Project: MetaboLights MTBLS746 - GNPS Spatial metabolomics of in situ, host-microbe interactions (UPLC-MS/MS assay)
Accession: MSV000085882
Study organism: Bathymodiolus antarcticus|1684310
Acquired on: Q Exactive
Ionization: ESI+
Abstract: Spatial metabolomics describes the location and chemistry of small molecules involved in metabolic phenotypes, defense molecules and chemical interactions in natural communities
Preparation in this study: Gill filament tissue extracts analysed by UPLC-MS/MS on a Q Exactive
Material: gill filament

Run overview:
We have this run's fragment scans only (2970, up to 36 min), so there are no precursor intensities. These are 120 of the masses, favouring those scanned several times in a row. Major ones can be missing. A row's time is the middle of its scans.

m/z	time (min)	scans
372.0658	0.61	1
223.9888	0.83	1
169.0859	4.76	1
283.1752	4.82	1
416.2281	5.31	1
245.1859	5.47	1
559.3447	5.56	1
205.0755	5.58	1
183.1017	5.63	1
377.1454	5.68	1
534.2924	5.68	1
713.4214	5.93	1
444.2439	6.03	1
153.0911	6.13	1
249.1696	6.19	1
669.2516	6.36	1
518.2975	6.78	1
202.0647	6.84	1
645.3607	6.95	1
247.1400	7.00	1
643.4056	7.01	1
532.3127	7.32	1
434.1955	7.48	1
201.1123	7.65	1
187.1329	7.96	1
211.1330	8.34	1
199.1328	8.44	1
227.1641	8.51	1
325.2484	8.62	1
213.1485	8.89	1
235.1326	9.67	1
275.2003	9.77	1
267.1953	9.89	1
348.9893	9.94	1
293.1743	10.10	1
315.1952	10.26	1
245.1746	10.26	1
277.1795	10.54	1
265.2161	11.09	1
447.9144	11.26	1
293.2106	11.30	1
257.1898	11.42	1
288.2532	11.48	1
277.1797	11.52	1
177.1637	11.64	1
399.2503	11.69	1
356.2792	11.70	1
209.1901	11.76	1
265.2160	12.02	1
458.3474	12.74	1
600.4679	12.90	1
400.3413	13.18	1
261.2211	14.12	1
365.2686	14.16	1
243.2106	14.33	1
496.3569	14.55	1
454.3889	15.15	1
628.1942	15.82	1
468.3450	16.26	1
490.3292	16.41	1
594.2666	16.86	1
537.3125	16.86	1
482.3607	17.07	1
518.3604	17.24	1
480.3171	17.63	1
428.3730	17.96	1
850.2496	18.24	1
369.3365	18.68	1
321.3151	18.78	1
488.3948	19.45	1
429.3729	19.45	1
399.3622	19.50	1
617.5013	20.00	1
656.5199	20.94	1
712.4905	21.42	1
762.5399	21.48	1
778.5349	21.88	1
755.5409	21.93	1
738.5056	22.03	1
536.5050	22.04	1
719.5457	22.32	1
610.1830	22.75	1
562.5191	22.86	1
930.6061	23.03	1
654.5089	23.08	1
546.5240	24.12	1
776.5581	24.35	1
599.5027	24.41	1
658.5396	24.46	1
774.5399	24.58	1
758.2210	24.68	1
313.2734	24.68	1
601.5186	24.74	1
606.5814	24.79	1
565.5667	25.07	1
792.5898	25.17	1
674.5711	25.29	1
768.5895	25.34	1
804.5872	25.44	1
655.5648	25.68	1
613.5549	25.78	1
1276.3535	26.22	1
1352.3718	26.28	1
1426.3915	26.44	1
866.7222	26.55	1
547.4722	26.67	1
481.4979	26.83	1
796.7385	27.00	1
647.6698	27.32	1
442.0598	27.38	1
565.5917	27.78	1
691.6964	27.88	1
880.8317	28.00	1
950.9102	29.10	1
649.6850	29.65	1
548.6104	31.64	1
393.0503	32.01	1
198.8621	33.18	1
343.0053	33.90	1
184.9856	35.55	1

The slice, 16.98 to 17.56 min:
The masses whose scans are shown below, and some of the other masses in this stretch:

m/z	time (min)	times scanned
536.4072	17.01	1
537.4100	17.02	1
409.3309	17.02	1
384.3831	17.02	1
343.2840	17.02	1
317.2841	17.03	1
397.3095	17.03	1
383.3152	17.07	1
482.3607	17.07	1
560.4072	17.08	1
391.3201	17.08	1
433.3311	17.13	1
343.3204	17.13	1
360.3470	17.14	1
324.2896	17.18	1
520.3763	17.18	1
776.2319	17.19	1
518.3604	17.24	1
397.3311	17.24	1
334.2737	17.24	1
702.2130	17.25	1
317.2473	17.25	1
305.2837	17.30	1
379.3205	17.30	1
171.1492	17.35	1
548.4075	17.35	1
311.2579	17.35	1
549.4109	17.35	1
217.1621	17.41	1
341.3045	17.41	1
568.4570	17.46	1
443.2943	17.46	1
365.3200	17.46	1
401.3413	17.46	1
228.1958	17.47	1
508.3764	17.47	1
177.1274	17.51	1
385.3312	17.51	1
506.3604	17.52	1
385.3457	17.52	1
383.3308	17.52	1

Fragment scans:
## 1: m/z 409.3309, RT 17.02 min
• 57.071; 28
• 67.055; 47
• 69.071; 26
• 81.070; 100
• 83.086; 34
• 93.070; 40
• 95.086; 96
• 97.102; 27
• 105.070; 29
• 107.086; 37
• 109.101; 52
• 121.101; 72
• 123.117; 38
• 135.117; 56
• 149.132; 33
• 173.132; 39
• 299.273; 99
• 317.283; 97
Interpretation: A weak lead: MG 22:3, C25H44O4, [M+H]+.
Peak formulas, by exact mass:
- 173.132 C13H17+
- 149.132 C11H17+
- 135.117 C10H15+
- 123.117 C9H15+
- 121.101 C9H13+
- 109.101 C8H13+
- 107.086 C8H11+
- 105.070 C8H9+
- 97.102 C7H13+
- 95.086 C7H11+
- 93.070 C7H9+
- 83.086 C6H11+
- 81.070 C6H9+
- 69.071 C5H9+
- 67.055 C5H7+
- 57.071 C4H9+

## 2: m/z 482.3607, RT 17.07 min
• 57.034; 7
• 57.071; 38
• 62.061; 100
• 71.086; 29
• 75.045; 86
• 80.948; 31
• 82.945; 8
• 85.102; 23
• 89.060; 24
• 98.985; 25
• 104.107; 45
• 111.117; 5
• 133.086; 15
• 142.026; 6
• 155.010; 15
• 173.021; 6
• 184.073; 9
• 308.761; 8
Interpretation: Probably LPE O-19:0, C24H52NO6P, as [M+H]+.
Peak formulas, by exact mass:
- 184.073 C5H15NO4P+
- 173.021 C3H10O6P+
- 155.010 C3H8O5P+
- 142.026 C2H9NO4P+
- 111.117 C8H15+
- 104.107 C5H14NO+
- 98.985 H4O4P+
- 85.102 C6H13+
- 75.045 C3H7O2+
- 71.086 C5H11+
- 62.061 C2H8NO+
- 57.071 C4H9+
- 57.034 C3H5O+

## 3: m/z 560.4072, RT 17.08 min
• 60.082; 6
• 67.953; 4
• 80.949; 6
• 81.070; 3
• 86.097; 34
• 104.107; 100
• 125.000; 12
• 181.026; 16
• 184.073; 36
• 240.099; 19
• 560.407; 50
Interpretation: Ion C30H59NO6P+, likely [M+H]+ of C30H58NO6P; structure open.
Peak formulas, by exact mass:
- 560.407 C30H59NO6P+ (precursor)
- 240.099 C8H19NO5P+
- 184.073 C5H15NO4P+
- 181.026 C5H10O5P+
- 125.000 C2H6O4P+
- 104.107 C5H14NO+
- 86.097 C5H12N+
- 60.082 C3H10N+

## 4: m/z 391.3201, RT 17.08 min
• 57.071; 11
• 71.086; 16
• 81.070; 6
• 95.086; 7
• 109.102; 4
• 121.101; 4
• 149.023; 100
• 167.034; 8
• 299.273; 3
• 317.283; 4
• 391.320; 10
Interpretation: Elutes with scan 1, and together they fit one molecule, C25H44O4, as [M+H]+ there and [M+H-H2O]+ here. So this ion is probably C25H43O3+.

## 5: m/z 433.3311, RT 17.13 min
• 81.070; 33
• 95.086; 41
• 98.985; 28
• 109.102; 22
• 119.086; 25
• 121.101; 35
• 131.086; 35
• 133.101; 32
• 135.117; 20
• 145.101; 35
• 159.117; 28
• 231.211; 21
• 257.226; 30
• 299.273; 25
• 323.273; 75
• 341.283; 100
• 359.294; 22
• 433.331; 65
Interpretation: The ion is C27H45O4+.
Peak formulas, by exact mass:
- 433.331 C27H45O4+ (precursor)
- 257.226 C19H29+
- 231.211 C17H27+
- 159.117 C12H15+
- 145.101 C11H13+
- 135.117 C10H15+
- 133.101 C10H13+
- 131.086 C10H11+
- 121.101 C9H13+
- 119.086 C9H11+
- 109.102 C8H13+
- 95.086 C7H11+
- 81.070 C6H9+

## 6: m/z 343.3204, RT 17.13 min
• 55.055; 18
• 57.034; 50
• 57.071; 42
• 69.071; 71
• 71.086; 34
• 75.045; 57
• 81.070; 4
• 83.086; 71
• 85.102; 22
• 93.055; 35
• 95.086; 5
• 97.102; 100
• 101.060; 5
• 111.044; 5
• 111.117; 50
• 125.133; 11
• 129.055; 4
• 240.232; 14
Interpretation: Probably MG O-18:1, C21H42O3, as [M+H]+.
Peak formulas, by exact mass:
- 125.133 C9H17+
- 111.117 C8H15+
- 101.060 C5H9O2+
- 97.102 C7H13+
- 95.086 C7H11+
- 93.055 C3H9O3+
- 85.102 C6H13+
- 83.086 C6H11+
- 81.070 C6H9+
- 75.045 C3H7O2+
- 71.086 C5H11+
- 69.071 C5H9+
- 57.071 C4H9+
- 57.034 C3H5O+
- 55.055 C4H7+

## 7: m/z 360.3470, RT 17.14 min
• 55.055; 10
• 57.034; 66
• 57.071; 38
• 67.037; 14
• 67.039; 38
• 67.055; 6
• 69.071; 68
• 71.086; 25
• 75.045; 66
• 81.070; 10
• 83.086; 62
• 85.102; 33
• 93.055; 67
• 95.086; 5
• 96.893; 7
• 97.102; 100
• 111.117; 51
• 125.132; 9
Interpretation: Elutes with scan 6, and together they fit one molecule, C21H42O3, as [M+H]+ there and [M+NH4]+ here. So this ion is probably C21H46NO3+.
Peak formulas, by exact mass:
- 125.132 C9H17+
- 111.117 C8H15+
- 97.102 C7H13+
- 95.086 C7H11+
- 93.055 C3H9O3+
- 85.102 C6H13+
- 83.086 C6H11+
- 81.070 C6H9+
- 75.045 C3H7O2+
- 71.086 C5H11+
- 69.071 C5H9+
- 67.055 C5H7+
- 57.071 C4H9+
- 57.034 C3H5O+
- 55.055 C4H7+

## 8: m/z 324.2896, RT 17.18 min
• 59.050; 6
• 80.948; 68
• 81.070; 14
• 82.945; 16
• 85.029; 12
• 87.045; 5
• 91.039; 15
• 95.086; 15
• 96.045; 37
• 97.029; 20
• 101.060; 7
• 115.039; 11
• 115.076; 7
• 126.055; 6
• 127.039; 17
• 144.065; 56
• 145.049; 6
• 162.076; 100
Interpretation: Ion formula probably C20H38NO2+. A better scan would help confirm this. Much of the strong signal is not assigned to this ion.

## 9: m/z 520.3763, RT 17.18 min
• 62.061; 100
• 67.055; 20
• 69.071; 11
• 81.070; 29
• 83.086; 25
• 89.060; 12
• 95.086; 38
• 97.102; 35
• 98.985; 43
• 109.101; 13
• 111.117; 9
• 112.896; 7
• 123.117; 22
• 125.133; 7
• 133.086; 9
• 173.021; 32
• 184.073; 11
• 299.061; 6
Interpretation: Probably LPE O-22:2, C27H54NO6P, as [M+H]+.
Peak formulas, by exact mass:
- 184.073 C5H15NO4P+
- 173.021 C3H10O6P+
- 125.133 C9H17+
- 123.117 C9H15+
- 111.117 C8H15+
- 109.101 C8H13+
- 98.985 H4O4P+
- 97.102 C7H13+
- 95.086 C7H11+
- 83.086 C6H11+
- 81.070 C6H9+
- 69.071 C5H9+
- 67.055 C5H7+
- 62.061 C2H8NO+

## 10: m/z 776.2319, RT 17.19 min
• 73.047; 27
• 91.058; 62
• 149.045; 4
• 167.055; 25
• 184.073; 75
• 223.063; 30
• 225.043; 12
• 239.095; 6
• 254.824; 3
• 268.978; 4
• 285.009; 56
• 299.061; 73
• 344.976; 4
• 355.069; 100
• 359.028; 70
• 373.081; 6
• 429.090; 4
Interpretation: Reads as siloxane background ion.

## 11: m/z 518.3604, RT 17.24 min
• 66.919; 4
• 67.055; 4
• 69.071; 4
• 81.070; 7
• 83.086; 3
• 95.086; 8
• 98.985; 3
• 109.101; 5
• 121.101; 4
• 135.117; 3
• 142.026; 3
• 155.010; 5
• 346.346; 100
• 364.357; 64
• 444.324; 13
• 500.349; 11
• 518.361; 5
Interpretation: The ion is C27H53NO6P+.

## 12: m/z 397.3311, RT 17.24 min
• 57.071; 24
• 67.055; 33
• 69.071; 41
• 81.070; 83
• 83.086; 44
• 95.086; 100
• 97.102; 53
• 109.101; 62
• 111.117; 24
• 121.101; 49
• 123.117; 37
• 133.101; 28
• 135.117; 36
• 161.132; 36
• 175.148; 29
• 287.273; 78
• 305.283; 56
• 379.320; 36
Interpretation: The ion is C24H45O4+. Another ion of the same compound would help confirm this.
Peak formulas, by exact mass:
- 175.148 C13H19+
- 161.132 C12H17+
- 135.117 C10H15+
- 133.101 C10H13+
- 123.117 C9H15+
- 121.101 C9H13+
- 111.117 C8H15+
- 109.101 C8H13+
- 97.102 C7H13+
- 95.086 C7H11+
- 83.086 C6H11+
- 81.070 C6H9+
- 69.071 C5H9+
- 67.055 C5H7+
- 57.071 C4H9+

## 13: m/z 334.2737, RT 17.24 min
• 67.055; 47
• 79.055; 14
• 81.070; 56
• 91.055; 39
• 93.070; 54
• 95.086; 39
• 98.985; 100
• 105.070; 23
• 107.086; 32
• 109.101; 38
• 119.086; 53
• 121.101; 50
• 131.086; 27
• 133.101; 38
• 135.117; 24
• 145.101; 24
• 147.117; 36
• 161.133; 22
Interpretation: The ion is C21H36NO2+.
Peak formulas, by exact mass:
- 161.133 C12H17+
- 147.117 C11H15+
- 145.101 C11H13+
- 135.117 C10H15+
- 133.101 C10H13+
- 131.086 C10H11+
- 121.101 C9H13+
- 119.086 C9H11+
- 109.101 C8H13+
- 107.086 C8H11+
- 105.070 C8H9+
- 95.086 C7H11+
- 93.070 C7H9+
- 91.055 C7H7+
- 81.070 C6H9+
- 79.055 C6H7+
- 67.055 C5H7+

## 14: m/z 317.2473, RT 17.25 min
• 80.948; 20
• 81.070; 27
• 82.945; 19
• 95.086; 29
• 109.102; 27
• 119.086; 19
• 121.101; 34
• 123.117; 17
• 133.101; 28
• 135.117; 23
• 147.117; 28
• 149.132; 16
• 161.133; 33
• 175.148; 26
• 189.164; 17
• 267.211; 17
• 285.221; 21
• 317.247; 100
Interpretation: The ion is C21H33O2+.
Peak formulas, by exact mass:
- 317.247 C21H33O2+ (precursor)
- 285.221 C20H29O+
- 267.211 C20H27+
- 189.164 C14H21+
- 175.148 C13H19+
- 161.133 C12H17+
- 149.132 C11H17+
- 147.117 C11H15+
- 135.117 C10H15+
- 133.101 C10H13+
- 123.117 C9H15+
- 121.101 C9H13+
- 119.086 C9H11+
- 109.102 C8H13+
- 95.086 C7H11+
- 81.070 C6H9+

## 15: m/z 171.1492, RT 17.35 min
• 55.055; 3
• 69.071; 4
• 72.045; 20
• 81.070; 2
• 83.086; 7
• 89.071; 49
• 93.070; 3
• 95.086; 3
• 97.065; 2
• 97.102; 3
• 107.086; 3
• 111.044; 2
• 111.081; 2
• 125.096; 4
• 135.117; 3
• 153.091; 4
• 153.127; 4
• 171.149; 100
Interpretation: [M+H]+ of C9H18N2O; a weak lead is 3-Cyclohexyl-1,1-dimethylurea, CN(C)C(=O)NC1CCCCC1 or something close to it.
Peak formulas, by exact mass:
- 171.149 C9H19N2O+ (precursor)
- 125.096 C8H13O+
- 111.081 C7H11O+
- 107.086 C8H11+
- 97.102 C7H13+
- 95.086 C7H11+
- 93.070 C7H9+
- 89.071 C3H9N2O+
- 83.086 C6H11+
- 72.045 C3H6NO+
- 69.071 C5H9+
- 55.055 C4H7+
Structure candidates for C9H18N2O [M+H]+, most likely first:
- 3-Cyclohexyl-1,1-dimethylurea, CN(C)C(=O)NC1CCCCC1 0.31
- none of these 0.69

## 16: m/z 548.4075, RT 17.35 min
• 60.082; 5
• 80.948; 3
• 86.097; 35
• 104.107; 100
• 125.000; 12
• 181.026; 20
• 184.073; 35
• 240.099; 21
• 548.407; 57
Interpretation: A weak lead: LPC O-21:2, C29H58NO6P, [M+H]+.
Peak formulas, by exact mass:
- 548.407 C29H59NO6P+ (precursor)
- 240.099 C8H19NO5P+
- 184.073 C5H15NO4P+
- 181.026 C5H10O5P+
- 125.000 C2H6O4P+
- 104.107 C5H14NO+
- 86.097 C5H12N+
- 60.082 C3H10N+

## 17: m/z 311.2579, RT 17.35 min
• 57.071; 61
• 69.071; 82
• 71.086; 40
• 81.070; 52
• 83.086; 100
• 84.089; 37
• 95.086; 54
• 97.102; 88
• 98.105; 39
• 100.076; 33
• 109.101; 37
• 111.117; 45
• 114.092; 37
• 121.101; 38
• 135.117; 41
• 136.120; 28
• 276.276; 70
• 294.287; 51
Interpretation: The ion is C19H35O3+.
Peak formulas, by exact mass:
- 135.117 C10H15+
- 121.101 C9H13+
- 111.117 C8H15+
- 109.101 C8H13+
- 97.102 C7H13+
- 95.086 C7H11+
- 83.086 C6H11+
- 81.070 C6H9+
- 71.086 C5H11+
- 69.071 C5H9+
- 57.071 C4H9+

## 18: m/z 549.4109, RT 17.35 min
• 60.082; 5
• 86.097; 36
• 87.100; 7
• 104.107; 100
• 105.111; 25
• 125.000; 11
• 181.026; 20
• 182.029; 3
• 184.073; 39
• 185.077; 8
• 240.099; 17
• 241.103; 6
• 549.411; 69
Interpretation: A weak lead: LPC O-21:2, C29H58NO6P, [M+H]+. What was isolated is the M+1 isotope of that ion.

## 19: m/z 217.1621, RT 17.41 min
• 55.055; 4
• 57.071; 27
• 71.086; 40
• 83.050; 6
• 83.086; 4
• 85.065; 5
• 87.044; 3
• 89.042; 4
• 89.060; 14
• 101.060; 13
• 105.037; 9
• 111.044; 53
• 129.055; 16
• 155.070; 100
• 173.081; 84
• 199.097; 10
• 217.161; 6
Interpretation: Low-mass fragments fit 71.086 C5H11+. No confident formula. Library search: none.

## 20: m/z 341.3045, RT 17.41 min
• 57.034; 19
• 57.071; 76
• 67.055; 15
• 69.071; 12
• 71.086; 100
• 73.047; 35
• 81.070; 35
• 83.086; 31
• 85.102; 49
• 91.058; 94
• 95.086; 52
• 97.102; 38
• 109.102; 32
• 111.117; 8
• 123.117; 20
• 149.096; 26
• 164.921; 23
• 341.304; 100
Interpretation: Probably MG 18:0, C21H42O4, as [M+H-H2O]+.
Peak formulas, by exact mass:
- 341.304 C21H41O3+ (precursor)
- 149.096 C10H13O+
- 123.117 C9H15+
- 111.117 C8H15+
- 109.102 C8H13+
- 97.102 C7H13+
- 95.086 C7H11+
- 85.102 C6H13+
- 83.086 C6H11+
- 81.070 C6H9+
- 71.086 C5H11+
- 69.071 C5H9+
- 67.055 C5H7+
- 57.071 C4H9+
- 57.034 C3H5O+

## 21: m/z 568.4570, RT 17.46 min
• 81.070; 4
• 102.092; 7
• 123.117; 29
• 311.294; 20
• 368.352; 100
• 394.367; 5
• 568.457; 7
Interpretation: The ion is C33H62NO6+.

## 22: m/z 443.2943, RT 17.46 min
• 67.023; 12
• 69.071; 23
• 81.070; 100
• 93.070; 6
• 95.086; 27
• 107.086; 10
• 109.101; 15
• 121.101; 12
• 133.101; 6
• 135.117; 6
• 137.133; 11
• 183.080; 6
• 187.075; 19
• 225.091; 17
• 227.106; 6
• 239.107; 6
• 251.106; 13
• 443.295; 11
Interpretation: The ion is C31H39O2+. Class: Prenol lipids.
Peak formulas, by exact mass:
- 443.295 C31H39O2+ (precursor)
- 239.107 C16H15O2+
- 227.106 C15H15O2+
- 225.091 C15H13O2+
- 187.075 C12H11O2+
- 183.080 C13H11O+
- 137.133 C10H17+
- 135.117 C10H15+
- 133.101 C10H13+
- 121.101 C9H13+
- 109.101 C8H13+
- 107.086 C8H11+
- 95.086 C7H11+
- 93.070 C7H9+
- 81.070 C6H9+
- 69.071 C5H9+

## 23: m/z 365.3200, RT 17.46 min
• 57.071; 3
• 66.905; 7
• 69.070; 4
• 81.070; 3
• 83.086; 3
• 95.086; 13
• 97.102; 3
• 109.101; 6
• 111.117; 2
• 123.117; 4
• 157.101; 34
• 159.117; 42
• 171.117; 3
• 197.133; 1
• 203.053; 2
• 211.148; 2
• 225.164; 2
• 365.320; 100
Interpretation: Ion formula probably C27H41+.
Peak formulas, by exact mass:
- 365.320 C27H41+ (precursor)
- 171.117 C13H15+
- 159.117 C12H15+
- 157.101 C12H13+
- 123.117 C9H15+
- 109.101 C8H13+
- 97.102 C7H13+
- 95.086 C7H11+
- 83.086 C6H11+
- 81.070 C6H9+
- 69.070 C5H9+
- 57.071 C4H9+

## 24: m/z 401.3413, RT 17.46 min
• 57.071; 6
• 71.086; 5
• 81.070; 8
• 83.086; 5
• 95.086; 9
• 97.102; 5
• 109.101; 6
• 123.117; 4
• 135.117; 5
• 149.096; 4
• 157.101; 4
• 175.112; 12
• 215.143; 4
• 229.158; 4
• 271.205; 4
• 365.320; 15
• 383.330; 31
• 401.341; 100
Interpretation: Ion C27H45O2+, likely [M+H]+ of C27H44O2; structure open.
Peak formulas, by exact mass:
- 401.341 C27H45O2+ (precursor)
- 271.205 C19H27O+
- 229.158 C16H21O+
- 215.143 C15H19O+
- 175.112 C12H15O+
- 157.101 C12H13+
- 149.096 C10H13O+
- 135.117 C10H15+
- 123.117 C9H15+
- 109.101 C8H13+
- 97.102 C7H13+
- 95.086 C7H11+
- 83.086 C6H11+
- 81.070 C6H9+
- 71.086 C5H11+
- 57.071 C4H9+
Structure candidates for C27H44O2 [M+H]+, most likely first:
- CC(C)CCCC(C)C1CCC2C3CC(O)C4=CC(=O)CCC4(C)C3CCC12C 0.15
- CC(C)CCCC(C)C1CCC2C3CCC45OC4C(=O)CCC5(C)C3CCC12C 0.08
- CC(C)CCCC(C)C1CCC2C3C(O)CC4=CCC(=O)CC4(C)C3CCC12C 0.07
- none of these 0.70

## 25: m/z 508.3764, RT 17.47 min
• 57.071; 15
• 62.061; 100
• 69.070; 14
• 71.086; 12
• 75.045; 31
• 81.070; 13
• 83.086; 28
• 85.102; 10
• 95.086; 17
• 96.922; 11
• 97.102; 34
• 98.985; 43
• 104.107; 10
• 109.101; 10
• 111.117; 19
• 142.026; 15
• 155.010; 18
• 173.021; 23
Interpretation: A weak lead: LPE O-21:1, C26H54NO6P, [M+H]+.
Peak formulas, by exact mass:
- 173.021 C3H10O6P+
- 155.010 C3H8O5P+
- 142.026 C2H9NO4P+
- 111.117 C8H15+
- 109.101 C8H13+
- 104.107 C5H14NO+
- 98.985 H4O4P+
- 97.102 C7H13+
- 95.086 C7H11+
- 85.102 C6H13+
- 83.086 C6H11+
- 81.070 C6H9+
- 75.045 C3H7O2+
- 71.086 C5H11+
- 69.070 C5H9+
- 62.061 C2H8NO+
- 57.071 C4H9+

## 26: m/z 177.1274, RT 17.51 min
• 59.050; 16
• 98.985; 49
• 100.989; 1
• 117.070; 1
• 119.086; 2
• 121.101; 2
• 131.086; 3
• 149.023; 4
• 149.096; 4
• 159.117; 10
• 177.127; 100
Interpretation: The ion is C12H17O+.

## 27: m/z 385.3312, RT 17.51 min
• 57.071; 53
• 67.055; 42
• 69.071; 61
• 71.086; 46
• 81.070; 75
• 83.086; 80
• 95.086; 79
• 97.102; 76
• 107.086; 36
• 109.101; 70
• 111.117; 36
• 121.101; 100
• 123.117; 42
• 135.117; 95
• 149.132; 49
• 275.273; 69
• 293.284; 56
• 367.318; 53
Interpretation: Ion C23H45O4+, likely [M+H]+ of C23H44O4; structure open.
Peak formulas, by exact mass:
- 149.132 C11H17+
- 135.117 C10H15+
- 123.117 C9H15+
- 121.101 C9H13+
- 111.117 C8H15+
- 109.101 C8H13+
- 107.086 C8H11+
- 97.102 C7H13+
- 95.086 C7H11+
- 83.086 C6H11+
- 81.070 C6H9+
- 71.086 C5H11+
- 69.071 C5H9+
- 67.055 C5H7+
- 57.071 C4H9+

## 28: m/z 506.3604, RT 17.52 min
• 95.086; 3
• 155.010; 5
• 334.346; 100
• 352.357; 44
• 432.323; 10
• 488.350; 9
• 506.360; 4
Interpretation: The ion is C26H53NO6P+.

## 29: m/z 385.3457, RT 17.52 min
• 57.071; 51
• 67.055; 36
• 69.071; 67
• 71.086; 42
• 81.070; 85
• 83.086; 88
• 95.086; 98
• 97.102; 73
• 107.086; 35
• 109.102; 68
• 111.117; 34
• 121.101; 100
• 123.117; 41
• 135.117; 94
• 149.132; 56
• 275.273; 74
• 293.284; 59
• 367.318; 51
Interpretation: The ion is C27H45O+.
Peak formulas, by exact mass:
- 149.132 C11H17+
- 135.117 C10H15+
- 123.117 C9H15+
- 121.101 C9H13+
- 111.117 C8H15+
- 109.102 C8H13+
- 107.086 C8H11+
- 97.102 C7H13+
- 95.086 C7H11+
- 83.086 C6H11+
- 81.070 C6H9+
- 71.086 C5H11+
- 69.071 C5H9+
- 67.055 C5H7+
- 57.071 C4H9+

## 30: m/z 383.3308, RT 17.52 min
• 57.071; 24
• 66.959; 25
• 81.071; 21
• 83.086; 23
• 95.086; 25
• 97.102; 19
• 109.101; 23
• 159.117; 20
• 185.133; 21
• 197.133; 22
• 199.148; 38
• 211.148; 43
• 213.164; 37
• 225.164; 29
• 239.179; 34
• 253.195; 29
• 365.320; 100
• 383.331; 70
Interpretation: Elutes with scan 24, and the two masses fit one molecule, C27H44O2, as [M+H]+ there and [M+H-H2O]+ here. So this ion is probably C27H43O+.
Peak formulas, by exact mass:
- 383.331 C27H43O+ (precursor)
- 239.179 C18H23+
- 225.164 C17H21+
- 213.164 C16H21+
- 211.148 C16H19+
- 199.148 C15H19+
- 197.133 C15H17+
- 185.133 C14H17+
- 159.117 C12H15+
- 109.101 C8H13+
- 97.102 C7H13+
- 95.086 C7H11+
- 83.086 C6H11+
- 81.071 C6H9+
- 57.071 C4H9+

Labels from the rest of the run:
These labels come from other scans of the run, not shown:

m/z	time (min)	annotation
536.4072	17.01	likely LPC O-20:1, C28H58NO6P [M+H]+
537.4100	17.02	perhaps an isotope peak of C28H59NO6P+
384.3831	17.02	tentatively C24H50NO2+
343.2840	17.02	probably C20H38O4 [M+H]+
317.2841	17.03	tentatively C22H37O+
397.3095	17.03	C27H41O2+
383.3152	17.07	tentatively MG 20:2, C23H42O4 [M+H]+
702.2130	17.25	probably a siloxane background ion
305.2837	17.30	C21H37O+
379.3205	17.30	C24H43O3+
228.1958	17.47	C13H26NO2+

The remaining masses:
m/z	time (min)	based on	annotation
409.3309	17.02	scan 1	tentatively MG 22:3, C25H44O4 [M+H]+
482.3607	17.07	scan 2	likely LPE O-19:0, C24H52NO6P [M+H]+
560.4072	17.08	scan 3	probably C30H58NO6P [M+H]+
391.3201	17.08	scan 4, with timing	probably [M+H-H2O]+ of the molecule that gives 409.3309 (tentatively MG 22:3)
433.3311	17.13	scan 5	C27H45O4+
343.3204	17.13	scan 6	likely MG O-18:1, C21H42O3 [M+H]+
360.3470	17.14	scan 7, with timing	probably [M+NH4]+ of the molecule that gives 343.3204 (likely MG O-18:1)
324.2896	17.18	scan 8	tentatively C20H38NO2+ (the spectrum may be mixed)
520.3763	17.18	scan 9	likely LPE O-22:2, C27H54NO6P [M+H]+
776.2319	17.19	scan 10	probably a siloxane background ion
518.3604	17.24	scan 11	probably C27H53NO6P+
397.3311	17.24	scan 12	probably C24H45O4+
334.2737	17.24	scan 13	C21H36NO2+
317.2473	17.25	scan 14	C21H33O2+
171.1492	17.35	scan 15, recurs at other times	tentatively 3-Cyclohexyl-1,1-dimethylurea or an isomer, C9H18N2O [M+H]+ (perhaps background, or a peak's tail)
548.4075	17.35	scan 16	tentatively LPC O-21:2, C29H58NO6P [M+H]+
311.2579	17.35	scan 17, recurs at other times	C19H35O3+ (perhaps background, or a peak's tail)
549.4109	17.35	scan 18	perhaps an isotope peak of C29H59NO6P+
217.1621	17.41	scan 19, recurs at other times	unknown (perhaps background, or a peak's tail)
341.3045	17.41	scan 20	likely MG 18:0, C21H42O4 [M+H-H2O]+
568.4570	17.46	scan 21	probably C33H62NO6+
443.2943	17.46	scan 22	C31H39O2+
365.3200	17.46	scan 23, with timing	probably [M+H-2H2O]+ of the molecule that gives 401.3413 (C27H44O2)
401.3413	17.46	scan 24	probably C27H44O2 [M+H]+
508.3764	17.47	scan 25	tentatively LPE O-21:1, C26H54NO6P [M+H]+
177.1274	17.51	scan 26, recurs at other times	probably C12H17O+ (perhaps background, or a peak's tail)
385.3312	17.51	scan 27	probably C23H44O4 [M+H]+
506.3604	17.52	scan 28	probably C26H53NO6P+
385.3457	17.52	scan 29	C27H45O+
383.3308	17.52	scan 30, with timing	probably [M+H-H2O]+ of the molecule that gives 401.3413 (C27H44O2)

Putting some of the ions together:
- At 17.02 min, 2 masses probably come from one molecule, tentatively MG 22:3 (C25H44O4): 409.3309 [M+H]+ and 391.3201 [M+H-H2O]+.
- At 17.13 min, 2 masses probably come from one molecule, likely MG O-18:1 (C21H42O3): 343.3204 [M+H]+ and 360.3470 [M+NH4]+.
- At 17.46 min, 3 masses probably come from one molecule, C27H44O2: 401.3413 [M+H]+, 383.3308 [M+H-H2O]+ and 365.3200 [M+H-2H2O]+.